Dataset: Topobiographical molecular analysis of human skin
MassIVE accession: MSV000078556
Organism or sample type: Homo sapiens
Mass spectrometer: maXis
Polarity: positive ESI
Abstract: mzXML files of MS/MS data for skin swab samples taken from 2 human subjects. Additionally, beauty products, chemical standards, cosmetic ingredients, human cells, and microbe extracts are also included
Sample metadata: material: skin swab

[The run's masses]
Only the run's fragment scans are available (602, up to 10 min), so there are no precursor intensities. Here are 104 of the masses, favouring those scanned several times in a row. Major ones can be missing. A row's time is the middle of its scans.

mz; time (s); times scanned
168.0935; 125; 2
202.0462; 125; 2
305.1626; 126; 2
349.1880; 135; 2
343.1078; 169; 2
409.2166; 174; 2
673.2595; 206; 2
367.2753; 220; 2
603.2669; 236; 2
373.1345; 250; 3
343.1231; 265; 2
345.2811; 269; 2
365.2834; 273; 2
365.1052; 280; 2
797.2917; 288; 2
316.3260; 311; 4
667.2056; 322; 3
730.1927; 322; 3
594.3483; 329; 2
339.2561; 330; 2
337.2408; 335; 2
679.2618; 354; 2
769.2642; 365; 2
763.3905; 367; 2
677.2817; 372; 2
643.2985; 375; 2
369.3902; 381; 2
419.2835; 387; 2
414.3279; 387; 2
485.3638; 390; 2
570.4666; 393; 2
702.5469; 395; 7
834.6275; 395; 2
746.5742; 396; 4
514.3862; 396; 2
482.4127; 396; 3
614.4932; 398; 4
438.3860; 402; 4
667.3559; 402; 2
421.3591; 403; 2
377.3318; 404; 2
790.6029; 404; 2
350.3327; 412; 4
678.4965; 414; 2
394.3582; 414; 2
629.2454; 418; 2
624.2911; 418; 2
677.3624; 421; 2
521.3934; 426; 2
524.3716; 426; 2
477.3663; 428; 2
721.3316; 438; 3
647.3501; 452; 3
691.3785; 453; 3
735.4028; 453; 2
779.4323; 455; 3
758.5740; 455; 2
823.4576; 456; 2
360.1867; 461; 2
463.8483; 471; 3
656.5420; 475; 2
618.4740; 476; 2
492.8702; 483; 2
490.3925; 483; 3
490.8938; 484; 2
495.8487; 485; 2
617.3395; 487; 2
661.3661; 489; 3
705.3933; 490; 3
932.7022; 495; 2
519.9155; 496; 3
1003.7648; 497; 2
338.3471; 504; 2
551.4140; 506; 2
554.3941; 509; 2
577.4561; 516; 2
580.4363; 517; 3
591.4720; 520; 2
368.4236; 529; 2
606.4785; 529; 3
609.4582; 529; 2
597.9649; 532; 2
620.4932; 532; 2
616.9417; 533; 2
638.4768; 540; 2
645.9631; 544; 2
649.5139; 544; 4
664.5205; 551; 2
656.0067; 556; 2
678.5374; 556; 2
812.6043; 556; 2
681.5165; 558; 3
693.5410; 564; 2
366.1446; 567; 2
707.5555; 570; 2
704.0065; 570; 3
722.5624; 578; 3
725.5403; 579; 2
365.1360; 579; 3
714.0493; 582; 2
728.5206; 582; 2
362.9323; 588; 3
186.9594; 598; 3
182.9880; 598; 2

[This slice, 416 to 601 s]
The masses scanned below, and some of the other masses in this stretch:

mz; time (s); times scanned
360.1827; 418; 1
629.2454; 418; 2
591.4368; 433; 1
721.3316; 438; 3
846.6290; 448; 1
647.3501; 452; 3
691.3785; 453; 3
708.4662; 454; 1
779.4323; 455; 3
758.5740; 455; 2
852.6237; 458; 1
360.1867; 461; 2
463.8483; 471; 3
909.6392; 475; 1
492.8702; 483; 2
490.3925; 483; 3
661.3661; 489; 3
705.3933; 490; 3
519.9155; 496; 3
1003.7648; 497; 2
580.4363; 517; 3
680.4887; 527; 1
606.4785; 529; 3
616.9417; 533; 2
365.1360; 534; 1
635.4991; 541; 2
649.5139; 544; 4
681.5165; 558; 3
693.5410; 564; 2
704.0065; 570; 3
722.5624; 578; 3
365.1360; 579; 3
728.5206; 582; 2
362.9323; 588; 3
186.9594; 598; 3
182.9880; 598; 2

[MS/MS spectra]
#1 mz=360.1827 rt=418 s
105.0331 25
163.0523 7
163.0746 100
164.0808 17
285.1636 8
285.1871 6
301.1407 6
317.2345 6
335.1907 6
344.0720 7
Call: [M+NH4]+ of C20H22O5; probably Di(propylene glycol) dibenzoate, CC(COCC(C)OC(=O)c1ccccc1)OC(=O)c1ccccc1 or a near isomer. Class: Benzene and substituted derivatives.
Peak assignments:
m/z 105.0331 C7H5O+
m/z 163.0523 C13H7+
m/z 163.0746 C10H11O2+
m/z 301.1407 C18H21O4+ (loss of C2H5NO)
Ranked candidates for C20H22O5 [M+NH4]+:
Di(propylene glycol) dibenzoate, CC(COCC(C)OC(=O)c1ccccc1)OC(=O)c1ccccc1 0.32
2-(2-benzoyloxypropoxy)propyl benzoate, CC(COC(=O)c1ccccc1)OCC(C)OC(=O)c1ccccc1 0.14
2-(1-benzoyloxypropan-2-yloxy)propyl benzoate, CC(COC(=O)c1ccccc1)OC(C)COC(=O)c1ccccc1 0.06
3-(3-benzoyloxypropoxy)propyl benzoate, O=C(OCCCOCCCOC(=O)c1ccccc1)c1ccccc1 0.04
something else 0.44

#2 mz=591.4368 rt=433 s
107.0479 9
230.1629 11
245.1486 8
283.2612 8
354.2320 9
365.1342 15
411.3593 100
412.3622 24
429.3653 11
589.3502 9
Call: Best ion formula, uncertain: C34H59N2O6+.
Peak assignments:
m/z 107.0479 C7H7O+
m/z 245.1486 C11H21N2O4+
m/z 283.2612 C18H35O2+
Ranked candidates for C34H55NO6 [M+NH4]+:
CC1(C)CCC2(C(=O)OCCCCO[N+](=O)[O-])CCC3(C)C(=CCC4C5(C)CCC(O)C(C)(C)C5CCC43C)C2C1 0.38
CC1CCC2(C(=O)OCCCCO[N+](=O)[O-])CCC3(C)C(=CCC4C5(C)CCC(O)C(C)(C)C5CCC43C)C2C1C 0.15
something else 0.47

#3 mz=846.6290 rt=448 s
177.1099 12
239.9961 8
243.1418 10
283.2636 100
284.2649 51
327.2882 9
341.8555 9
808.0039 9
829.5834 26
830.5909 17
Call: Best ion formula, uncertain: C46H89NO10P+. This scan alone may not settle the call.
Peak assignments:
m/z 283.2636 C18H35O2+
m/z 327.2882 C20H39O3+
m/z 829.5834 C46H86O10P+ (loss of NH3)
m/z 830.5909 C45H85NO10P+ (loss of CH4)

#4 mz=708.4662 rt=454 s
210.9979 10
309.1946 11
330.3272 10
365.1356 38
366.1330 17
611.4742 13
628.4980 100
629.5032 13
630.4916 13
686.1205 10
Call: Best ion formula, uncertain: C34H71KNO11+. Another ion of the same compound would help confirm this.

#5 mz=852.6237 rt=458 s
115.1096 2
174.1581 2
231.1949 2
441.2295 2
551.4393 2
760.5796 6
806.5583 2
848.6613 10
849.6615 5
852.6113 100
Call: Best ion formula, uncertain: C50H87NNaO8+. Another ion of the same compound would help confirm this.
Peak assignments:
m/z 115.1096 C7H15O+
m/z 231.1949 C13H27O3+

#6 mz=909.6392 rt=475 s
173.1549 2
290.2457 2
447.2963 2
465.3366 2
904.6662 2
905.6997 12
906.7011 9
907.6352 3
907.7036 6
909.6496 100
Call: Best ion formula, uncertain: C46H94NaO15+. Another ion of the same compound would help confirm this.

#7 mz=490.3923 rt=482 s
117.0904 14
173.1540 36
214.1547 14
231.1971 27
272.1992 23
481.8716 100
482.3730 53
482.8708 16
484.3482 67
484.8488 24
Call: Best ion formula, uncertain: C30H52NO4+. This scan alone may not settle the call. Some main peaks are unassigned, so the spectrum may be mixed.

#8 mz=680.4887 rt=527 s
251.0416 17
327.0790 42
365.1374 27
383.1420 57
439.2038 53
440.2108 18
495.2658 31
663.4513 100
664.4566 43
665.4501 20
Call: [M+NH4]+ of C42H63O4P, probably Tris(2,4-di-tert-butylphenyl)phosphate, CC(C)(C)c1ccc(OP(=O)(Oc2ccc(C(C)(C)C)cc2C(C)(C)C)Oc2ccc(C(C)(C)C)cc2C(C)(C)C)c(C(C)(C)C)c1.
Peak assignments:
m/z 383.1420 C22H24O4P+
m/z 439.2038 C26H32O4P+
m/z 495.2658 C30H40O4P+
m/z 663.4513 C42H64O4P+ (loss of NH3)
Ranked candidates for C42H63O4P [M+NH4]+:
Tris(2,4-di-tert-butylphenyl)phosphate, CC(C)(C)c1ccc(OP(=O)(Oc2ccc(C(C)(C)C)cc2C(C)(C)C)Oc2ccc(C(C)(C)C)cc2C(C)(C)C)c(C(C)(C)C)c1 0.80
something else 0.20

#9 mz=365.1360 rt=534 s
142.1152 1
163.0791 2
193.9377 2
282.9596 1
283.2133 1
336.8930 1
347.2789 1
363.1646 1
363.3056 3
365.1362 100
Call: Best ion formula, uncertain: C20H22NaO5+. This scan alone may not settle the call.

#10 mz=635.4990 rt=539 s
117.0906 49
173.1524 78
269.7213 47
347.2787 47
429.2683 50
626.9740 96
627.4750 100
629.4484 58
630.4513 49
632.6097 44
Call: Best ion formula, uncertain: C37H67N2O6+. Another ion of the same compound would help confirm this.

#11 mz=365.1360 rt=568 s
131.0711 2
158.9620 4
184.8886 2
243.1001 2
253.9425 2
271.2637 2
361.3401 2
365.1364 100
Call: Best ion formula, uncertain: C20H22NaO5+. This scan alone may not settle the call.

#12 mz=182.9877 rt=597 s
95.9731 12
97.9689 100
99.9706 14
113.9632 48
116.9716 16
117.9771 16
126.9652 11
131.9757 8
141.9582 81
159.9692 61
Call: Likely inorganic or metal-containing ion.

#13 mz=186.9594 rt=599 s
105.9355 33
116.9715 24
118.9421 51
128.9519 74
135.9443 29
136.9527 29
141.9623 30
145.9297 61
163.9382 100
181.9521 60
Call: Likely inorganic or metal-containing ion. This scan alone may not settle the call.

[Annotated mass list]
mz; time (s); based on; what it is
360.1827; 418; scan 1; likely Di(propylene glycol) dibenzoate or an isomer, C20H22O5 [M+NH4]+, usually a lab contaminant
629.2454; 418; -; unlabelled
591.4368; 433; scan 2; tentatively C34H59N2O6+
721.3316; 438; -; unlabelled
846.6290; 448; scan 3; tentatively C46H89NO10P+
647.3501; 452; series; probably a PEG-type polymer or detergent, one of a series with steps of C2H4O
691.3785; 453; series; probably a PEG-type polymer or detergent, one of a series with steps of C2H4O
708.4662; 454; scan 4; tentatively C34H71KNO11+
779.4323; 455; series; probably a PEG-type polymer or detergent, one of a series with steps of C2H4O
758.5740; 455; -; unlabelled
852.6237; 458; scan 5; tentatively C50H87NNaO8+
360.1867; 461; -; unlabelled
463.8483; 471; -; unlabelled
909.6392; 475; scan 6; tentatively C46H94NaO15+
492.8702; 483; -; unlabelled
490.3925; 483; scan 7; tentatively C30H52NO4+ (the spectrum may be mixed)
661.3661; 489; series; probably a PEG-type polymer or detergent, one of a series with steps of C2H4O
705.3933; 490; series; probably a PEG-type polymer or detergent, one of a series with steps of C2H4O
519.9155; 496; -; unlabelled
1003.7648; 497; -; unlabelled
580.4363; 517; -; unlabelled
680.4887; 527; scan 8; likely Tris(2,4-di-tert-butylphenyl)phosphate, C42H63O4P [M+NH4]+, usually a lab contaminant
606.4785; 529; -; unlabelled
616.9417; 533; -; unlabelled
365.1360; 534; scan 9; tentatively C20H22NaO5+
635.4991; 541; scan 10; tentatively C37H67N2O6+
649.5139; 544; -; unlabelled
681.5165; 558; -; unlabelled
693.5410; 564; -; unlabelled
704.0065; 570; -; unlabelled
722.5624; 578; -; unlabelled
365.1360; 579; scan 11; tentatively C20H22NaO5+
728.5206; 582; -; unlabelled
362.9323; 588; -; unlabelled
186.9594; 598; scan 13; probably an inorganic or metal-containing ion
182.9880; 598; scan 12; probably an inorganic or metal-containing ion